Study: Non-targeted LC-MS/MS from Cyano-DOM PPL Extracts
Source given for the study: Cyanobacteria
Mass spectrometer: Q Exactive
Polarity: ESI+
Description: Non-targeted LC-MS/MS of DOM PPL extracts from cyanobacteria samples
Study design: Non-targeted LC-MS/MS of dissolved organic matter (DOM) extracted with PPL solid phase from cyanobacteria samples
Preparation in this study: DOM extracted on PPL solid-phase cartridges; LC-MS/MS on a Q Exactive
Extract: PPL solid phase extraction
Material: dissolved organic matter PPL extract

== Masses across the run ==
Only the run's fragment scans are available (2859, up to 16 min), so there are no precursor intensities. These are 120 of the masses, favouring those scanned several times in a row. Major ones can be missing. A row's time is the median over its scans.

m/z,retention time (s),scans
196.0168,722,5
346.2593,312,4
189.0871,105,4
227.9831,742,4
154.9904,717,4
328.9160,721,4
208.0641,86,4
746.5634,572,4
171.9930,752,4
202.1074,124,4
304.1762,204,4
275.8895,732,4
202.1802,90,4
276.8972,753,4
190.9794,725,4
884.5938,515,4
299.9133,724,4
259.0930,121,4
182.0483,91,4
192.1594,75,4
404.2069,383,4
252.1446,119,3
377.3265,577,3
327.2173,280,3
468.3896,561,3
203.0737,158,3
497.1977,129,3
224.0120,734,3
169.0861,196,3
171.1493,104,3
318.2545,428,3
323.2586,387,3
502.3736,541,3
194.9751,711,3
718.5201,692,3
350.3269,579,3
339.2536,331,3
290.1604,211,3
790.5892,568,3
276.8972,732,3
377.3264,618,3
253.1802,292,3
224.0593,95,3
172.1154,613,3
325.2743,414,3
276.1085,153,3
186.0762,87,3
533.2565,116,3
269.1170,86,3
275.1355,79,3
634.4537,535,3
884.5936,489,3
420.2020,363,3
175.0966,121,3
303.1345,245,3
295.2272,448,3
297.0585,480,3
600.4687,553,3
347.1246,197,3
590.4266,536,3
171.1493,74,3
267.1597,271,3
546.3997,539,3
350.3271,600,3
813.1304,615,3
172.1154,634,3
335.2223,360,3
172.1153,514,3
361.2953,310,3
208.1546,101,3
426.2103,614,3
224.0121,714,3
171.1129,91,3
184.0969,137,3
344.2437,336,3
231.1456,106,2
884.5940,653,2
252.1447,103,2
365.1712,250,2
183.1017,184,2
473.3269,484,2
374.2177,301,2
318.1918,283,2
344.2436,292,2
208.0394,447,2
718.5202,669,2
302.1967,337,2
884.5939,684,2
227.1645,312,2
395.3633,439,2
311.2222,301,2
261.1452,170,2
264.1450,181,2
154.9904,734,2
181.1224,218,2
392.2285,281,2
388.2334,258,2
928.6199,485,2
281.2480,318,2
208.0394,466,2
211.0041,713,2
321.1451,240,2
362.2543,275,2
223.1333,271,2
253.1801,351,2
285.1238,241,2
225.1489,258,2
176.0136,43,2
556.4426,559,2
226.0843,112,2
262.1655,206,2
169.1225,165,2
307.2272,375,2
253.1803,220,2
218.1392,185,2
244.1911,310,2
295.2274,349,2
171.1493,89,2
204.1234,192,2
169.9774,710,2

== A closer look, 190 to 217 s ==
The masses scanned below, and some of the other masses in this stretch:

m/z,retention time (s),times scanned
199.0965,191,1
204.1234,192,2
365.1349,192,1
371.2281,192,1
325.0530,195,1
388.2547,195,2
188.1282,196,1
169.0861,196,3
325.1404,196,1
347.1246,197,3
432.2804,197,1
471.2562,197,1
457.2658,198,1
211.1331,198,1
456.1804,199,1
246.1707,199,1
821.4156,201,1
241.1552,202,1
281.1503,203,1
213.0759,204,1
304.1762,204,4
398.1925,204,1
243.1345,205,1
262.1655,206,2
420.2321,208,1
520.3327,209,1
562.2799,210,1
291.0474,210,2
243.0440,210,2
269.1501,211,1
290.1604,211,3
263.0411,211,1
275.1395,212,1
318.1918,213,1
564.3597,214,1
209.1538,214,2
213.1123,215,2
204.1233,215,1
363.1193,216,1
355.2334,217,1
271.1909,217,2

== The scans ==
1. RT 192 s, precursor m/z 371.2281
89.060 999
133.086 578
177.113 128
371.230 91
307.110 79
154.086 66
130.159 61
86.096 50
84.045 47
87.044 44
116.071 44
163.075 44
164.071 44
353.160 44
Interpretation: [M+H]+ of C16H34O9, probably Octaethylene glycol, OCCOCCOCCOCCOCCOCCOCCOCCO.
Ranked candidates for C16H34O9 [M+H]+:
  0.86 Octaethylene glycol, OCCOCCOCCOCCOCCOCCOCCOCCO
  0.14 other
Peak assignments:
  87.044 C4H7O2+
  89.060 C4H9O2+ from *CCOCCO
  133.086 C6H13O3+ from *CCOCCOCCO
  163.075 C10H11O2+
  177.113 C8H17O4+ from *CCOCCOCCOCCO
  371.230 C16H35O9+ (precursor)

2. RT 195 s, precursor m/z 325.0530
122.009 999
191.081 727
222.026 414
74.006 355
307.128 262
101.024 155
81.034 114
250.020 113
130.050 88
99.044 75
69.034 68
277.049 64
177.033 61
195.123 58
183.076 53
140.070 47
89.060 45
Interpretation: Mass differences fit C2H5NO2 to 250.020. Fragments with one fitting formula: 130.050 C5H8NO3+, 101.024 C4H5O3+, 99.044 C5H7O2+, 81.034 C5H5O+. Ranked ion formulas (unconfirmed): C10H17N2O6S2+, score 0.23.

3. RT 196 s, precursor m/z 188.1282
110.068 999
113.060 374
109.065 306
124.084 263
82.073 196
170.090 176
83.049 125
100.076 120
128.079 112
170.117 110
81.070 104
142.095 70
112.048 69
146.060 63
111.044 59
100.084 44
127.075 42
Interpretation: C9H18NO3+; most likely C9H14O3 as [M+NH4]+. No structure assigned. Much of the strong signal is not assigned to this ion.

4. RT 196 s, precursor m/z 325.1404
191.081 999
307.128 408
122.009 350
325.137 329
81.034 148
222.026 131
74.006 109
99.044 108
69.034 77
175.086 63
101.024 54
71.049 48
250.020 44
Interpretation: [M+H]+ of C15H20N2O6, probably Quinoxalinedione + 2Methyl +, Cc1cc2[nH]c(=O)c(=O)n(CC(O)C(O)C(O)CO)c2cc1C.
Ranked candidates for C15H20N2O6 [M+H]+:
  0.80 Quinoxalinedione + 2Methyl +, Cc1cc2[nH]c(=O)c(=O)n(CC(O)C(O)C(O)CO)c2cc1C
  0.20 other
Peak assignments:
  69.034 C4H5O+
  71.049 C4H7O+
  81.034 C5H5O+
  99.044 C5H7O2+
  101.024 C4H5O3+
  122.009 C2H4NO5+
  175.086 C10H11N2O+
  191.081 C10H11N2O2+ from *n1c(=O)c(=O)[nH]c2cc(C)c(C)cc21
  307.128 C15H19N2O5+
  325.137 C15H21N2O6+ (precursor)

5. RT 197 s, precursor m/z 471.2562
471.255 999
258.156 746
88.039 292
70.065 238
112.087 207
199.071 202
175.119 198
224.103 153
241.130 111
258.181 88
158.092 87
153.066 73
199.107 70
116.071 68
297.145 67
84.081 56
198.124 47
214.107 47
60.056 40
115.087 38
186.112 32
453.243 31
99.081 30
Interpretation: Ion formula probably C20H35N6O7+. This ion alone may not settle the call.
Peak assignments:
  70.065 C4H8N+
  84.081 C5H10N+
  88.039 C3H6NO2+
  99.081 C6H11O+
  112.087 C5H10N3+
  115.087 C5H11N2O+
  116.071 C5H10NO2+
  153.066 C7H9N2O2+
  158.092 C6H12N3O2+
  175.119 C6H15N4O2+
  186.112 C9H16NO3+
  198.124 C9H16N3O2+
  199.071 C8H11N2O4+
  199.107 C9H15N2O3+
  214.107 C10H16NO4+
  224.103 C10H14N3O3+
  258.156 C10H20N5O3+
  258.181 C12H24N3O3+
  297.145 C14H21N2O5+
  471.255 C20H35N6O7+ (precursor)

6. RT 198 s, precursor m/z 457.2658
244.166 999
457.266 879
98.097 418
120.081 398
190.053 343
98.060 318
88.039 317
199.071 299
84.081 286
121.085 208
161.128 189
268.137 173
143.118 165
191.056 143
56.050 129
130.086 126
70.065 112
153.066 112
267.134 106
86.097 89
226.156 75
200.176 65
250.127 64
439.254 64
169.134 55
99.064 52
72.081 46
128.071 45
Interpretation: C21H37N4O7+; most likely C21H36N4O7 as [M+H]+. No structure assigned. This scan alone may not settle the call.
Peak assignments:
  56.050 C3H6N+
  70.065 C4H8N+
  72.081 C4H10N+
  84.081 C5H10N+
  86.097 C5H12N+
  88.039 C3H6NO2+
  98.060 C5H8NO+
  98.097 C6H12N+
  120.081 C8H10N+
  128.071 C6H10NO2+
  130.086 C6H12NO2+
  143.118 C7H15N2O+
  153.066 C7H9N2O2+
  161.128 C7H17N2O2+
  169.134 C9H17N2O+
  199.071 C8H11N2O4+
  200.176 C10H22N3O+
  226.156 C11H20N3O2+
  244.166 C11H22N3O3+
  267.134 C13H19N2O4+
  439.254 C21H35N4O6+
  457.266 C21H37N4O7+ (precursor)

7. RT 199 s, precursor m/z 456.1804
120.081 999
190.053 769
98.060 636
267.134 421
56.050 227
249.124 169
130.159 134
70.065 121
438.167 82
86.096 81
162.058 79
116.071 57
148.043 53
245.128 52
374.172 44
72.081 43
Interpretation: C20H30N3O7S+; most likely C20H29N3O7S as [M+H]+. No structure assigned.
Ranked candidates for C20H29N3O7S [M+H]+:
  0.10 CSCC(NC(=O)C(C)O)C(=O)NC(C(=O)NC(Cc1ccccc1)C(=O)O)C(C)O (in silico)
  0.09 CC(O)C(=O)NC(C)C(=O)NC(Cc1ccccc1)C(=O)NC(CCS(C)=O)C(=O)O (in silico)
  0.81 other
Peak assignments:
  56.050 C3H6N+
  70.065 C4H8N+
  72.081 C4H10N+
  86.096 C5H12N+
  98.060 C5H8NO+
  116.071 C5H10NO2+
  120.081 C8H10N+
  130.159 C8H20N+
  148.043 C5H10NO2S+
  162.058 C6H12NO2S+
  190.053 C7H12NO3S+
  245.128 C14H17N2O2+
  249.124 C13H17N2O3+
  267.134 C13H19N2O4+
  374.172 C19H24N3O5+
  438.167 C20H28N3O6S+

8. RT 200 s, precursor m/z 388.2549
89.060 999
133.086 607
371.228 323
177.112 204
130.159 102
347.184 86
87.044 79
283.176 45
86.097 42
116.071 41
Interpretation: Comes out with scan 1, and the two masses fit one molecule, C16H34O9, as [M+H]+ there and [M+NH4]+ here. [M+NH4]+ of C16H34O9, probably Octaethylene glycol, OCCOCCOCCOCCOCCOCCOCCOCCO.
Ranked candidates for C16H34O9 [M+NH4]+:
  0.88 Octaethylene glycol, OCCOCCOCCOCCOCCOCCOCCOCCO
  0.12 other
Peak assignments:
  87.044 C4H7O2+
  89.060 C4H9O2+ from *CCOCCO
  133.086 C6H13O3+ from *CCOCCOCCO
  177.112 C8H17O4+ from *CCOCCOCCOCCO
  283.176 C12H27O7+ from *OCCOCCOCCOCCOCCOCCO
  371.228 C16H35O9+

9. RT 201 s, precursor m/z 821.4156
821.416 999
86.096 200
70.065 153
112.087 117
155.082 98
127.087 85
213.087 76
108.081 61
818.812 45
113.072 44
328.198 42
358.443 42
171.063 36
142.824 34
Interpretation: Fragments with one fitting formula: 113.072 C5H9N2O+, 108.081 C7H10N+, 86.096 C5H12N+, 70.065 C4H8N+.

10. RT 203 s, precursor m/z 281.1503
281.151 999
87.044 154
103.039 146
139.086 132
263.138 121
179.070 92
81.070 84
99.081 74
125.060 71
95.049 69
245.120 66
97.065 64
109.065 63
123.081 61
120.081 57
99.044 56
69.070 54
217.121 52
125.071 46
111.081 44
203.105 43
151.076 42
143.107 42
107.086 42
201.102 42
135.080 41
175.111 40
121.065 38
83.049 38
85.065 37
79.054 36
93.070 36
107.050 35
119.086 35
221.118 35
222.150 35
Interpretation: Ranked ion formulas (unconfirmed): C14H21N2O4+, score 0.87. The first would be C14H20N2O4 as [M+H]+. If C14H21N2O4+: assigned product ions: 222.150 C13H20NO2+, 221.118 C13H17O3+, 201.102 C12H13N2O+, 179.070 C10H11O3+, 175.111 C12H15O+, 151.076 C9H11O2+, 143.107 C8H15O2+, 139.086 C7H11N2O+, 135.080 C9H11O+, 125.071 C6H9N2O+, 125.060 C7H9O2+, 123.081 C8H11O+, 121.065 C8H9O+, 120.081 C8H10N+, 119.086 C9H11+, 111.081 C7H11O+, 109.065 C7H9O+, 107.086 C8H11+, 107.050 C7H7O+, 103.039 C4H7O3+, 99.081 C6H11O+, 99.044 C5H7O2+, 97.065 C6H9O+, 95.049 C6H7O+, 93.070 C7H9+, 87.044 C4H7O2+, 85.065 C5H9O+, 83.049 C5H7O+, 81.070 C6H9+, 79.054 C6H7+, 69.070 C5H9+.

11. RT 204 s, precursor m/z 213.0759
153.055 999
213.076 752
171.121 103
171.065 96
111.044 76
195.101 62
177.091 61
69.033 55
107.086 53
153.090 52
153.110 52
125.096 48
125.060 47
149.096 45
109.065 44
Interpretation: C10H13O5+; most likely C10H12O5 as [M+H]+. No structure assigned.
Peak assignments:
  69.033 C4H5O+
  107.086 C8H11+
  109.065 C7H9O+
  111.044 C6H7O2+
  125.060 C7H9O2+
  125.096 C8H13O+
  153.055 C8H9O3+
  171.065 C8H11O4+
  213.076 C10H13O5+ (precursor)

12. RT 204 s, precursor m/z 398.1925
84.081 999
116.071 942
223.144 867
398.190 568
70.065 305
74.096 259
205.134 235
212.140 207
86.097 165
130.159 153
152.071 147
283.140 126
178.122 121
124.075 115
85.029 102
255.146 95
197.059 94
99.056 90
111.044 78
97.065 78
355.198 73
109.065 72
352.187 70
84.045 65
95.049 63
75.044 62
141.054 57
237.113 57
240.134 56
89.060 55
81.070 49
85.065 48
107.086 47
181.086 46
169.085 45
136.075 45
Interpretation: Ion formula probably C18H28N3O7+.
Peak assignments:
  70.065 C4H8N+
  74.096 C4H12N+
  75.044 C3H7O2+
  81.070 C6H9+
  84.045 C4H6NO+
  84.081 C5H10N+
  85.029 C4H5O2+
  85.065 C5H9O+
  86.097 C5H12N+
  89.060 C4H9O2+
  95.049 C6H7O+
  97.065 C6H9O+
  99.056 C4H7N2O+
  107.086 C8H11+
  109.065 C7H9O+
  111.044 C6H7O2+
  116.071 C5H10NO2+
  124.075 C7H10NO+
  130.159 C8H20N+
  136.075 C8H10NO+
  141.054 C7H9O3+
  152.071 C8H10NO2+
  178.122 C11H16NO+
  181.086 C10H13O3+
  205.134 C12H17N2O+
  212.140 C10H18N3O2+
  223.144 C12H19N2O2+
  237.113 C13H17O4+
  240.134 C11H18N3O3+
  352.187 C17H26N3O5+
  398.190 C18H28N3O7+ (precursor)

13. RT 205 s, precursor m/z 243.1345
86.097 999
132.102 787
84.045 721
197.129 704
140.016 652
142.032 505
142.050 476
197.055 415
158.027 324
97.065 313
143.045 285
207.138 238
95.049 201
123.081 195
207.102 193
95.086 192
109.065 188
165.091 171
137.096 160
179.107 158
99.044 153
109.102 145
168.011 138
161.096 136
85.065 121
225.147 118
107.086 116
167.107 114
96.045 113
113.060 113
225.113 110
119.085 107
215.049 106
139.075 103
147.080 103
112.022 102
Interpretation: Ion formula probably C11H19N2O4+.
Ranked candidates for C11H18N2O4 [M+H]+:
  0.10 Pyroglutamylleucine, CC(C)CC(NC(=O)C1CCC(=O)N1)C(=O)O
  0.04 PyroglutamylIsoleucine, CCC(C)C(NC(=O)C1CCC(=O)N1)C(=O)O
  0.86 other
Peak assignments:
  84.045 C4H6NO+
  85.065 C5H9O+
  86.097 C5H12N+
  95.049 C6H7O+
  95.086 C7H11+
  96.045 C5H6NO+
  97.065 C6H9O+
  99.044 C5H7O2+
  107.086 C8H11+
  109.065 C7H9O+
  109.102 C8H13+
  113.060 C6H9O2+
  119.085 C9H11+
  123.081 C8H11O+
  132.102 C6H14NO2+
  137.096 C9H13O+
  139.075 C8H11O2+
  142.050 C6H8NO3+
  143.045 C5H7N2O3+
  147.080 C10H11O+
  165.091 C10H13O2+
  167.107 C10H15O2+
  197.129 C10H17N2O2+

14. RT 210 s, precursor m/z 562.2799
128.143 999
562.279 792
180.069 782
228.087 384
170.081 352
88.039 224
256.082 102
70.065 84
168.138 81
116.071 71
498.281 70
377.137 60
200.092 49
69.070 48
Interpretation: Fragments with one fitting formula: 128.143 C8H18N+, 116.071 C5H10NO2+, 88.039 C3H6NO2+, 70.065 C4H8N+.

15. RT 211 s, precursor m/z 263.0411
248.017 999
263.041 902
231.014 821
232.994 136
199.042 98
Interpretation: C10H15O4S2+; most likely C10H14O4S2 as [M+H]+. No structure assigned.
Peak assignments:
  199.042 C9H11O3S+
  231.014 C9H11O3S2+
  232.994 C8H9O4S2+
  248.017 C9H12O4S2+•
  263.041 C10H15O4S2+ (precursor)

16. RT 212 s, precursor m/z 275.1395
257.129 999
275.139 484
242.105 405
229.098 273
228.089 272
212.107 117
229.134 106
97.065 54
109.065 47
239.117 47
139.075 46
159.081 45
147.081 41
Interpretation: C15H19N2O3+; most likely C15H18N2O3 as [M+H]+. No structure assigned.
Peak assignments:
  97.065 C6H9O+
  109.065 C7H9O+
  139.075 C8H11O2+
  147.081 C10H11O+
  159.081 C11H11O+
  212.107 C14H14NO+
  228.089 C13H12N2O2+•
  229.098 C13H13N2O2+
  229.134 C14H17N2O+
  239.117 C15H15N2O+
  242.105 C14H14N2O2+•
  257.129 C15H17N2O2+
  275.139 C15H19N2O3+ (precursor)

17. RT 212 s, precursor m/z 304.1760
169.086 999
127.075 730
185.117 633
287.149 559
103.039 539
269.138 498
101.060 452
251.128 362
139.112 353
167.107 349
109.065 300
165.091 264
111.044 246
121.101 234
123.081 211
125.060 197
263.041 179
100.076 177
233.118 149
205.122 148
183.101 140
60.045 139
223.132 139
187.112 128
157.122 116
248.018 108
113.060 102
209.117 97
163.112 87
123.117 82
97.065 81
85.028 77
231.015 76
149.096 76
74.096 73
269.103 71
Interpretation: Ion formula C14H26NO6+; adduct and structure open.
Peak assignments:
  85.028 C4H5O2+
  97.065 C6H9O+
  101.060 C5H9O2+
  103.039 C4H7O3+
  109.065 C7H9O+
  111.044 C6H7O2+
  113.060 C6H9O2+
  121.101 C9H13+
  123.081 C8H11O+
  123.117 C9H15+
  125.060 C7H9O2+
  127.075 C7H11O2+
  139.112 C9H15O+
  149.096 C10H13O+
  157.122 C9H17O2+
  163.112 C11H15O+
  165.091 C10H13O2+
  167.107 C10H15O2+
  169.086 C9H13O3+
  183.101 C10H15O3+
  185.117 C10H17O3+
  187.112 C13H15O+
  205.122 C13H17O2+
  209.117 C12H17O3+
  223.132 C13H19O3+
  233.118 C14H17O3+
  251.128 C14H19O4+
  269.138 C14H21O5+
  287.149 C14H23O6+

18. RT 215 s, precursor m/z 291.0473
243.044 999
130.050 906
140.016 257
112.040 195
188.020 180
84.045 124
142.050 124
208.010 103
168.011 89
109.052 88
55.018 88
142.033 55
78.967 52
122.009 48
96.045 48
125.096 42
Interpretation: C10H15N2O4S2+; most likely C10H14N2O4S2 as [M+H]+. No structure assigned.
Peak assignments:
  55.018 C3H3O+
  78.967 CH3S2+
  84.045 C4H6NO+
  96.045 C5H6NO+
  112.040 C5H6NO2+
  122.009 C3H8NS2+
  125.096 C8H13O+
  130.050 C5H8NO3+
  140.016 C6H6NOS+
  142.033 C6H8NOS+
  142.050 C6H8NO3+
  168.011 C7H6NO2S+
  188.020 C7H10NOS2+
  208.010 C6H10NO3S2+
  243.044 C9H11N2O4S+

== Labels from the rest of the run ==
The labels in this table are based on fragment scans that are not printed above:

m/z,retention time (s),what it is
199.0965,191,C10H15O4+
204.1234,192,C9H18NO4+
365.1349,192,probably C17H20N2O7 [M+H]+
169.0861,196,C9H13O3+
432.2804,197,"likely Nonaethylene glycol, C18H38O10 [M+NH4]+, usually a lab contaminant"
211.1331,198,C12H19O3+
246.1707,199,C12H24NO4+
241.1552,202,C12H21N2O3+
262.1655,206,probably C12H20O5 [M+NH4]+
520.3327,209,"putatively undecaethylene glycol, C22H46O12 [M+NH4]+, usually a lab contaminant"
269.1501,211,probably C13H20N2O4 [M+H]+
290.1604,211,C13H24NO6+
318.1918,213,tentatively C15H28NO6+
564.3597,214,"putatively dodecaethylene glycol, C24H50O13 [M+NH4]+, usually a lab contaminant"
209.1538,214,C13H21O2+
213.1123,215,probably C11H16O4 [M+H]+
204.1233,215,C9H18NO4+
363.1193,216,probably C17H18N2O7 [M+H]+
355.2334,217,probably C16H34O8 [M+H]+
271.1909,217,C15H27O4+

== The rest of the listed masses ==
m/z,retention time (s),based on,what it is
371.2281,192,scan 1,"likely Octaethylene glycol, C16H34O9 [M+H]+, usually a lab contaminant"
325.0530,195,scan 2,no label
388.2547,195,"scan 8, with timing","probably [M+NH4]+ of the molecule that gives 371.2281 (likely Octaethylene glycol), usually a lab contaminant"
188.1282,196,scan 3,probably C9H14O3 [M+NH4]+ (the spectrum may be mixed)
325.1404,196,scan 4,"likely Quinoxalinedione + 2Methyl +, C15H20N2O6 [M+H]+"
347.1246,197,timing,probably [M+H-H2O]+ of the molecule that gives 365.1349 (C17H20N2O7)
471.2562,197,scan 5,tentatively C20H35N6O7+
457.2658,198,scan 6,probably C21H36N4O7 [M+H]+
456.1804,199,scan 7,probably C20H29N3O7S [M+H]+
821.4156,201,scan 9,no label
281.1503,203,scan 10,no label
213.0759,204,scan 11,probably C10H12O5 [M+H]+
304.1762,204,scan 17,C14H26NO6+
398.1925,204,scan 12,tentatively C18H28N3O7+
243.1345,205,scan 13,tentatively C11H19N2O4+
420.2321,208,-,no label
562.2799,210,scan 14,no label
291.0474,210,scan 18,probably C10H14N2O4S2 [M+H]+
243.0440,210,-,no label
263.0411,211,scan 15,probably C10H14O4S2 [M+H]+
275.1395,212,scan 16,probably C15H18N2O3 [M+H]+

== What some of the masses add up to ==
- At 192 s, 2 masses probably come from one molecule, C17H20N2O7: 365.1349 [M+H]+ and 347.1246 [M+H-H2O]+.
- At 192 s, 2 masses probably come from one molecule, likely Octaethylene glycol (C16H34O9), usually a lab contaminant: 371.2281 [M+H]+ and 388.2547 [M+NH4]+.